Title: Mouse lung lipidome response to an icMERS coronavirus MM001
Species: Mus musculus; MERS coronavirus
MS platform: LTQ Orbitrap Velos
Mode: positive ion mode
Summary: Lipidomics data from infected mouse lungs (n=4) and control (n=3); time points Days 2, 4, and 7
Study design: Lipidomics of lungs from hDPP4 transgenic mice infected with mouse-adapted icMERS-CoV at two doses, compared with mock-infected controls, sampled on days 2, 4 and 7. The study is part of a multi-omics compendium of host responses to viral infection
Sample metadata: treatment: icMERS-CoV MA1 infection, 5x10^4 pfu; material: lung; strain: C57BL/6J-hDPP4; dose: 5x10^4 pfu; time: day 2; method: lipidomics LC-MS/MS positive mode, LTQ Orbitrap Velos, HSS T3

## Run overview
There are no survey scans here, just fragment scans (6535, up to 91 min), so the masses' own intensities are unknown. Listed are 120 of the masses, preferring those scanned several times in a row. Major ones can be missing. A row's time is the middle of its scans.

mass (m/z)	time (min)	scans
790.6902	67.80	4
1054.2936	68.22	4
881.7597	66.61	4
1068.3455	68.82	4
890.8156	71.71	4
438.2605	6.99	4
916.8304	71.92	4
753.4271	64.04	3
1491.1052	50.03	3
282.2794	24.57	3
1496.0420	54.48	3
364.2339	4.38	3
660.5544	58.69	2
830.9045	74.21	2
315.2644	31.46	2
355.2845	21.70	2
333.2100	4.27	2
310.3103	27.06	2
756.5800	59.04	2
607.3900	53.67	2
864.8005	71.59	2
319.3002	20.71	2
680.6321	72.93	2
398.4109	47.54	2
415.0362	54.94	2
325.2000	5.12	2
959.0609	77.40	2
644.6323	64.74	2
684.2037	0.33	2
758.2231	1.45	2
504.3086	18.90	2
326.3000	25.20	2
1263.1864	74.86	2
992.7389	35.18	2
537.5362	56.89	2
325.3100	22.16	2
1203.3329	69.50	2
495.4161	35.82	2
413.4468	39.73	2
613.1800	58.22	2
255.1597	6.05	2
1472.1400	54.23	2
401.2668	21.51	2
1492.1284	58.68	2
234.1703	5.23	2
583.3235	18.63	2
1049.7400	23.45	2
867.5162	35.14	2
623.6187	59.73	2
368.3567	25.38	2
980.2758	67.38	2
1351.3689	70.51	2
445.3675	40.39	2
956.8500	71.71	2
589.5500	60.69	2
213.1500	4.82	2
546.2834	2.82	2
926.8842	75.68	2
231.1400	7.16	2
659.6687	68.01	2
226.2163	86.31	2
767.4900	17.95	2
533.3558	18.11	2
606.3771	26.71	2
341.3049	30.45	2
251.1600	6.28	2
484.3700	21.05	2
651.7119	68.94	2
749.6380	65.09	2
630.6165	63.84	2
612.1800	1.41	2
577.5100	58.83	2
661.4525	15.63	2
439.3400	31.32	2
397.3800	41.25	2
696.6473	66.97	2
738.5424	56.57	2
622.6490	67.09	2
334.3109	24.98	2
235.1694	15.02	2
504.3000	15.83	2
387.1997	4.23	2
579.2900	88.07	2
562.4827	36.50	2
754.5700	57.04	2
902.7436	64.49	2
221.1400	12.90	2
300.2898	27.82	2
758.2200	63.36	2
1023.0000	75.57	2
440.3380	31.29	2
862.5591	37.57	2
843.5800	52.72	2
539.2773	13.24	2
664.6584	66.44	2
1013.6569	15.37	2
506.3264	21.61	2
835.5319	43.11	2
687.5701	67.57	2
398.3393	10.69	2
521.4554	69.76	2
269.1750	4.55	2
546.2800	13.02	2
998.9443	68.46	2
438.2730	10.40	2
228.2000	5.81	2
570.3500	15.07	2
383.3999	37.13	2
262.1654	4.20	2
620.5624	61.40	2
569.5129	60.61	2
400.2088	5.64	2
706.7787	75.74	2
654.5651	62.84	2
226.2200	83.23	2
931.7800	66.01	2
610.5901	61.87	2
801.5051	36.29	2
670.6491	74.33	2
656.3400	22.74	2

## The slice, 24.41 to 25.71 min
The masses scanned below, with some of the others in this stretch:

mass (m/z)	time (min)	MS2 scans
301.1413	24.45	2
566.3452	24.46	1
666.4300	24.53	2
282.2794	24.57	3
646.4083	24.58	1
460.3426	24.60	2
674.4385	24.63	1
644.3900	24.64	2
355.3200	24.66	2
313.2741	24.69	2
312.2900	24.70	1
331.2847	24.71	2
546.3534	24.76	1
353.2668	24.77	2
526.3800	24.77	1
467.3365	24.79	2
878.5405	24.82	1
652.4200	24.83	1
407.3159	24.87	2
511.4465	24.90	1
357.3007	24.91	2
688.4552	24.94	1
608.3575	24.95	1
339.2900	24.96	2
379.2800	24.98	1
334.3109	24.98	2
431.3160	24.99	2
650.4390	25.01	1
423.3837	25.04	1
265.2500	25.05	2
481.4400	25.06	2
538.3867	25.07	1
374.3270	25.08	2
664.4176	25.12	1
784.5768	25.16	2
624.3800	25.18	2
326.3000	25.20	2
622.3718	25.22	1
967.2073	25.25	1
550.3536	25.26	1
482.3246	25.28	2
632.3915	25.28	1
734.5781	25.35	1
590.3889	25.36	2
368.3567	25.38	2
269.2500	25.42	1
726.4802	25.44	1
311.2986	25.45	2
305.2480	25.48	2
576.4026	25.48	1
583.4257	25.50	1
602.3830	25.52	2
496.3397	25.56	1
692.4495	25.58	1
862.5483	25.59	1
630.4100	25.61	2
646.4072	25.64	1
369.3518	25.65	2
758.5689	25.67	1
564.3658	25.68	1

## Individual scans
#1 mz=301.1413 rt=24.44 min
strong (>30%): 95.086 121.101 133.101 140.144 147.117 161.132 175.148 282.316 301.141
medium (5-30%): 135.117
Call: Ion formula probably C16H22NaO4+. This spectrum alone may not be enough to confirm it. Confidence 0.75.
Peaks:
95.086 C7H11+
121.101 C9H13+
133.101 C10H13+
135.117 C10H15+
147.117 C11H15+
161.132 C12H17+
175.148 C13H19+
301.141 C16H22NaO4+ precursor
Structure candidates for C16H22O4 [M+Na]+, most likely first:
Diisobutyl phthalate, CC(C)COC(=O)c1ccccc1C(=O)OCC(C)C 14%
Dibutyl terephthalate, CCCCOC(=O)c1ccc(C(=O)OCCCC)cc1 5%
other 81%

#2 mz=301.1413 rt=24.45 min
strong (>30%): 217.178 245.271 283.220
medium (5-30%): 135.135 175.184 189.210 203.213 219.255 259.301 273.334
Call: Ion formula probably C16H22NaO4+. This scan alone may not settle the call.

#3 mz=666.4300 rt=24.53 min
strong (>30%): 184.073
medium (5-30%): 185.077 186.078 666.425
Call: Tentatively the lipid PC 25:1;O2 (C33H64NO10P, [M+H]+). Confidence 0.59.
Peaks:
184.073 C5H15NO4P+
186.078 C8H12NO4+

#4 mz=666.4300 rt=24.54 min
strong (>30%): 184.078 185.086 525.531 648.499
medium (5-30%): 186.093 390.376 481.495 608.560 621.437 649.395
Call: Ion formula probably C33H65NO10P+. This scan alone may not settle the call. Some main peaks are unassigned, so the spectrum may be mixed.

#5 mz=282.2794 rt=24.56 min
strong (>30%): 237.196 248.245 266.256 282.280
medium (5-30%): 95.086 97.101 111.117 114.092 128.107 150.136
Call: Composition C18H36NO+; not identified further. Some main peaks are unassigned, so the spectrum may be mixed.

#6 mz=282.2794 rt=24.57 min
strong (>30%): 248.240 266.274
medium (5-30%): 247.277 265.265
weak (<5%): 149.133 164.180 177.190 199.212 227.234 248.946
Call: Ion formula probably C18H36NO+. Some main peaks are unassigned, so the spectrum may be mixed.

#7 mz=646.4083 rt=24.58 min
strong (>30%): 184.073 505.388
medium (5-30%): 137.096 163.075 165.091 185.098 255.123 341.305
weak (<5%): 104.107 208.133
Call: Ion formula probably C33H61NO9P+. Confidence 0.90. Class: Glycerophospholipids.
Peaks:
104.107 C5H14NO+
137.096 C9H13O+
163.075 C10H11O2+
165.091 C10H13O2+
184.073 C5H15NO4P+
208.133 C12H18NO2+
255.123 C13H19O5+
341.305 C21H41O3+
505.388 C31H53O5+

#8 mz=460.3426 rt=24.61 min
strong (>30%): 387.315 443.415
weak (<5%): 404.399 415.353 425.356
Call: Composition C28H46NO4+; not identified further. This scan alone may not settle the call.

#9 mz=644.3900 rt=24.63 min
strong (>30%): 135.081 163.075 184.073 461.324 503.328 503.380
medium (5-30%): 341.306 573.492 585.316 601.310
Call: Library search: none. No confident formula. Precursor loses C3H9N to 585.316.

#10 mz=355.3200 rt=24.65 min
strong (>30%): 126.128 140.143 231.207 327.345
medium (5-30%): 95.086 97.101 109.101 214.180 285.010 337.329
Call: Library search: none. No confident formula. By mass alone: 140.143 C9H18N+, 126.128 C8H16N+, 109.101 C8H13+, 97.101 C7H13+, 95.086 C7H11+.

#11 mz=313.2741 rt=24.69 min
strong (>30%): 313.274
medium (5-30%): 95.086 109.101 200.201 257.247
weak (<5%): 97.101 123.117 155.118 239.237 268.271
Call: Likely the lipid MG 16:0 (C19H38O4, [M+H-H2O]+). Confidence 0.72.
Peaks:
95.086 C7H11+
97.101 C7H13+
109.101 C8H13+
123.117 C9H15+
239.237 C16H31O+
257.247 C16H33O2+
313.274 C19H37O3+ precursor

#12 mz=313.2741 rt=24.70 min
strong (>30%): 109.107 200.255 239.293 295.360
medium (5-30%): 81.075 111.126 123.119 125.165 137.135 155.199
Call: Composition C19H37O3+; not identified further. This scan alone may not settle the call. Some main peaks are unassigned, so the spectrum may be mixed.

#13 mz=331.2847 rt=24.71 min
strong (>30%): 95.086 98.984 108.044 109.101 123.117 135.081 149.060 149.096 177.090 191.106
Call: Ion formula probably C19H39O4+. This ion alone may not settle the call.

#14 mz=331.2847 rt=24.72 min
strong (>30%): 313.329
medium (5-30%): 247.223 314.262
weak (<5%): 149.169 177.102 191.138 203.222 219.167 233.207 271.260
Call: Ion formula probably C19H39O4+. This ion alone may not settle the call. Some main peaks are unassigned, so the spectrum may be mixed.

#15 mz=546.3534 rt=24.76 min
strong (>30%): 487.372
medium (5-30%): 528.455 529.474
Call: Composition C26H54NNaO7P+; not identified further. This ion alone may not settle the call. Some main peaks are unassigned, so the spectrum may be mixed.

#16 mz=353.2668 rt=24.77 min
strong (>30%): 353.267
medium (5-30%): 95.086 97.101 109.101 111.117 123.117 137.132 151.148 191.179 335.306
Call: Ion formula probably C21H37O4+. This spectrum alone may not be enough to confirm it. Confidence 0.59.
Peaks:
95.086 C7H11+
97.101 C7H13+
109.101 C8H13+
111.117 C8H15+
123.117 C9H15+
137.132 C10H17+
151.148 C11H19+
191.179 C14H23+
353.267 C21H37O4+ precursor

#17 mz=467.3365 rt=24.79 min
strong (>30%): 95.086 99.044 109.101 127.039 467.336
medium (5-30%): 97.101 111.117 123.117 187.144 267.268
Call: Ion formula probably C27H47O6+. Confidence 0.55.
Peaks:
95.086 C7H11+
97.101 C7H13+
99.044 C5H7O2+
109.101 C8H13+
111.117 C8H15+
123.117 C9H15+
127.039 C6H7O3+
267.268 C18H35O+
467.336 C27H47O6+ precursor

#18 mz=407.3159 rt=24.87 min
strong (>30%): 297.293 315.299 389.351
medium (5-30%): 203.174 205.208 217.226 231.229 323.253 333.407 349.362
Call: Composition C25H43O4+; not identified further. This scan alone may not settle the call. Some main peaks are unassigned, so the spectrum may be mixed.

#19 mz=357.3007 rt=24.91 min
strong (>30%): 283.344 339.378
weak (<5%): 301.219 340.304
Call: Composition C21H41O4+; not identified further. This scan alone may not settle the call. Some main peaks are unassigned, so the spectrum may be mixed.

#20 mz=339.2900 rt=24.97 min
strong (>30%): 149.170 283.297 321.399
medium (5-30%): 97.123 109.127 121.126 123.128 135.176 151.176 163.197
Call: Composition C21H39O3+; not identified further. This scan alone may not settle the call.

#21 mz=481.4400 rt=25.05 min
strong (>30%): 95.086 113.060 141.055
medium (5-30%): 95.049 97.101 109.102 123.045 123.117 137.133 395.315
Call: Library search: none. No confident formula. By mass alone: 137.133 C10H17+, 123.117 C9H15+, 109.102 C8H13+, 97.101 C7H13+, 95.086 C7H11+.

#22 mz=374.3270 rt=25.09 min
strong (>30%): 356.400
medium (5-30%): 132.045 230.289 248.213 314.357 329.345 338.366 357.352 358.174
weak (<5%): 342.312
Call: Composition C21H44NO4+; not identified further. This scan alone may not settle the call. Some main peaks are unassigned, so the spectrum may be mixed.

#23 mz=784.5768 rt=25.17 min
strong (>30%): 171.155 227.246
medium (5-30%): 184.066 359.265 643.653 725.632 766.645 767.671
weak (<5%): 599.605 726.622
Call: Composition C40H82NO13+; not identified further. This scan alone may not settle the call. Some main peaks are unassigned, so the spectrum may be mixed.

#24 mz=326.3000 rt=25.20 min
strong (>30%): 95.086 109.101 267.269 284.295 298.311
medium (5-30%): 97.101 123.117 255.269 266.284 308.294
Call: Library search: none. No confident formula. By mass alone: 123.117 C9H15+, 109.101 C8H13+, 97.101 C7H13+, 95.086 C7H11+.

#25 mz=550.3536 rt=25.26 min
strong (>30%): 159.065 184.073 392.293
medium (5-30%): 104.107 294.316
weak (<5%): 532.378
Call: [M+H]+ of C27H52NO8P; a weak lead is CCCCCCCCCCCCC=COCC(COP(=O)(O)OCCNC(=O)CCCCC)OC(C)=O or something close to it. Confidence 0.51. Class: Glycerophospholipids.
Peaks:
104.107 C5H14NO+
159.065 C7H11O4+
184.073 C5H15NO4P+
294.316 C20H40N+
392.293 C20H43NO4P+

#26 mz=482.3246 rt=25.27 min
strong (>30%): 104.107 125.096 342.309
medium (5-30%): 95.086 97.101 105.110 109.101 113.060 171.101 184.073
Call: Ion formula probably C23H49NO7P+. This spectrum alone may not be enough to confirm it. Confidence 0.71.
Peaks:
95.086 C7H11+
97.101 C7H13+
104.107 C5H14NO+
109.101 C8H13+
113.060 C6H9O2+
125.096 C8H13O+
171.101 C9H15O3+
184.073 C5H15NO4P+

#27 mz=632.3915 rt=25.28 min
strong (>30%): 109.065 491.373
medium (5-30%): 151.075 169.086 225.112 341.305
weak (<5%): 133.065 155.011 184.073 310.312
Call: Composition C32H59NO9P+; not identified further. Confidence 0.92.
Peaks:
109.065 C7H9O+
151.075 C9H11O2+
169.086 C9H13O3+
225.112 C12H17O4+
341.305 C21H41O3+
491.373 C30H51O5+

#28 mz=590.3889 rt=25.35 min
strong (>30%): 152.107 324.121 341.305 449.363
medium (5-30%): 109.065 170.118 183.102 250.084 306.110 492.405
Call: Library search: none. Candidate ion formulas, none certain: C30H56NO10+, score 0.24.

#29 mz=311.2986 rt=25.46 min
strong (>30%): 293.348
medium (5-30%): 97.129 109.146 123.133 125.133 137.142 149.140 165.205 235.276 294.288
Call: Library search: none. No confident formula.

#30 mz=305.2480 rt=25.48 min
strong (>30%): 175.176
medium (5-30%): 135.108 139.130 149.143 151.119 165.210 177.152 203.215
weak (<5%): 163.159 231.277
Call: Composition C20H33O2+; not identified further. This scan alone may not settle the call. Some main peaks are unassigned, so the spectrum may be mixed.

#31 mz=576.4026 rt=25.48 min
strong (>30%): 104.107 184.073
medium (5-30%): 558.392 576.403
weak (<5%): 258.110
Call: Lipid: LPC 22:2 (C30H58NO7P, [M+H]+). The chain is known only by its carbons and double bonds.
Peaks:
104.107 C5H14NO+
184.073 C5H15NO4P+
558.392 C30H57NO6P+
576.403 C30H59NO7P+ precursor

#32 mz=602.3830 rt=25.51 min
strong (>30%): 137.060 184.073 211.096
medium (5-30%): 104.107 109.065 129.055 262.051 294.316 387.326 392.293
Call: Ion formula probably C31H57NO8P+. Confidence 0.58.
Peaks:
104.107 C5H14NO+
109.065 C7H9O+
129.055 C6H9O3+
137.060 C8H9O2+
184.073 C5H15NO4P+
211.096 C11H15O4+
294.316 C20H40N+
387.326 C26H43O2+
392.293 C20H43NO4P+

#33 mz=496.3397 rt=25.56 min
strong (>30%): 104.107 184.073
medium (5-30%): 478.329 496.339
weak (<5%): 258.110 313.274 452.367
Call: [M+H]+ of LPC 16:0, C24H50NO7P (rule-based lipid annotation).
Peaks:
104.107 C5H14NO+
184.073 C5H15NO4P+
478.329 C24H49NO6P+
496.339 C24H51NO7P+ precursor

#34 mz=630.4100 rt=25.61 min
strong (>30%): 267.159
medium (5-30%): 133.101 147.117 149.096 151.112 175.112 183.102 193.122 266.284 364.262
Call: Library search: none. Candidate ion formulas, none certain: C33H61NO8P+, score 0.15. By mass alone: 147.117 C11H15+, 133.101 C10H13+.

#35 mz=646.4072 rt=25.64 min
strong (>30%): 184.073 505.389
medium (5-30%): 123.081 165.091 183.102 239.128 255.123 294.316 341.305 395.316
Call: Ion formula probably C33H61NO9P+. Confidence 0.77.
Peaks:
123.081 C8H11O+
165.091 C10H13O2+
183.102 C10H15O3+
184.073 C5H15NO4P+
239.128 C13H19O4+
255.123 C13H19O5+
294.316 C20H40N+
341.305 C21H41O3+
395.316 C24H43O4+
505.389 C31H53O5+

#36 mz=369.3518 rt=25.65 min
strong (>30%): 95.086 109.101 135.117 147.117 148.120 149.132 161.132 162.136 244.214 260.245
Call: Composition C27H45+; not identified further. Confidence 0.96.
Peaks:
95.086 C7H11+
109.101 C8H13+
135.117 C10H15+
147.117 C11H15+
149.132 C11H17+
161.132 C12H17+
Structure candidates, most likely first:
Cholesterol, CC(C)CCCC(C)C1CCC2C3CC=C4CC(O)CCC4(C)C3CCC12C as [M+H-H2O]+ 10%
9,10-seco-5,7,10(19)-cholestatriene, C=C1CCCCC1=CC=C1CCCC2(C)C1CCC2C(C)CCCC(C)C as [M+H]+ 5%
C=C(CCCC(C)C)C1CCC2C3CC=C4CCCCC4(C)C3CCC12C as [M+H]+ 3%
other 82%

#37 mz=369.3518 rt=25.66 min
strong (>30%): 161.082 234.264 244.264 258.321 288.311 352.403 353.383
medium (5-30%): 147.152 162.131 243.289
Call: Composition C27H45+; not identified further. This scan alone may not settle the call. Some main peaks are unassigned, so the spectrum may be mixed.

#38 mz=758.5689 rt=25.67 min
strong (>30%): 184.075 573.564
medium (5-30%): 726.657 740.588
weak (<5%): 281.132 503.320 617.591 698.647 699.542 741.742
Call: phosphatidylcholine; PC 34:2; C42H80NO8P; [M+H]+.
Peaks:
573.564 C39H73O2+
617.591 C41H77O3+

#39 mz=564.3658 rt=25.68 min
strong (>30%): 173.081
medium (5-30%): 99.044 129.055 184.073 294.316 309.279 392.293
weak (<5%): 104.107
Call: Ion formula probably C28H55NO8P+.
Peaks:
99.044 C5H7O2+
129.055 C6H9O3+
173.081 C8H13O4+
184.073 C5H15NO4P+
294.316 C20H40N+
309.279 C20H37O2+
392.293 C20H43NO4P+

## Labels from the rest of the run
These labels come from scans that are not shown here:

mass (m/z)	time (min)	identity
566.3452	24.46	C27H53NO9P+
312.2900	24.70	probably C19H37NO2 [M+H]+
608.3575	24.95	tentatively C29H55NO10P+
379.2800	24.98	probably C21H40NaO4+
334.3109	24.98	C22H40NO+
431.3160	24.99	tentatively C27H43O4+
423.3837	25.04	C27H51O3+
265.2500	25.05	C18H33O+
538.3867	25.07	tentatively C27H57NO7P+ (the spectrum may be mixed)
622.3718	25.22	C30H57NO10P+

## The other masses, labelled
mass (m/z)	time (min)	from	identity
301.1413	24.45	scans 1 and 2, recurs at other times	tentatively C16H22NaO4+ (perhaps background, or a peak's tail)
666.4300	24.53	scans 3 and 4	tentatively PC 25:1;O2, C33H64NO10P [M+H]+
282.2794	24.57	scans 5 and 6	probably C18H36NO+ (the spectrum may be mixed)
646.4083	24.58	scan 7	tentatively C33H61NO9P+
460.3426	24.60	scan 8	probably C28H46NO4+
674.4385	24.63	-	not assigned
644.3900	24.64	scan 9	not assigned
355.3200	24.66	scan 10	not assigned
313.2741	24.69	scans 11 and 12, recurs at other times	likely MG 16:0, C19H38O4 [M+H-H2O]+ (perhaps background, or a peak's tail)
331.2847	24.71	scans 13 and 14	tentatively C19H39O4+
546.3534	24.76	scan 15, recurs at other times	probably C26H54NNaO7P+ (the spectrum may be mixed) (perhaps background, or a peak's tail)
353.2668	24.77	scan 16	tentatively C21H37O4+
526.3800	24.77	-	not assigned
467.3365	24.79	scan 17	tentatively C27H47O6+
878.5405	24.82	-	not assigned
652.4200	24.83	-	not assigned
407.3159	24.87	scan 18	probably C25H43O4+ (the spectrum may be mixed)
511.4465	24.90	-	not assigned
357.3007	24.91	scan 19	probably C21H41O4+ (the spectrum may be mixed)
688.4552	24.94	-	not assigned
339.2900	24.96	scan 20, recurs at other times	probably C21H39O3+ (perhaps background, or a peak's tail)
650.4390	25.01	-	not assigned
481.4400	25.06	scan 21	not assigned
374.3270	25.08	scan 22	probably C21H44NO4+ (the spectrum may be mixed)
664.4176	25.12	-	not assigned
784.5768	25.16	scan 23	probably C40H82NO13+ (the spectrum may be mixed)
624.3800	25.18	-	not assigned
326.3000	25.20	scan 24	not assigned
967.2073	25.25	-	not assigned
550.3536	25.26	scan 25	tentatively CCCCCCCCCCCCC=COCC(COP(=O)(O)OCCNC(=O)CCCCC)OC(C)=O or an isomer, C27H52NO8P [M+H]+
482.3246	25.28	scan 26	tentatively C23H49NO7P+
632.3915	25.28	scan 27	C32H59NO9P+
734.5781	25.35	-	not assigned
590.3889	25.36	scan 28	not assigned
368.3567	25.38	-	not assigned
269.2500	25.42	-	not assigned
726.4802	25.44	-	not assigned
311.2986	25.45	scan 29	not assigned
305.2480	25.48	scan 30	probably C20H33O2+ (the spectrum may be mixed)
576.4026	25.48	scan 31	LPC 22:2, C30H58NO7P [M+H]+
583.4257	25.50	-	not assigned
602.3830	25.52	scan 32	tentatively C31H57NO8P+
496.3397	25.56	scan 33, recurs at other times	LPC 16:0, C24H50NO7P [M+H]+ (perhaps background, or a peak's tail)
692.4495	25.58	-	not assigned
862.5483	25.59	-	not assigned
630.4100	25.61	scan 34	not assigned
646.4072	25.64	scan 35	tentatively C33H61NO9P+
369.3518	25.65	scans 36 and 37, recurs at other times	C27H45+ (perhaps background, or a peak's tail)
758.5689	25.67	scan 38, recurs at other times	PC 34:2, C42H80NO8P [M+H]+ (perhaps background, or a peak's tail)
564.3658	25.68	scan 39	tentatively C28H55NO8P+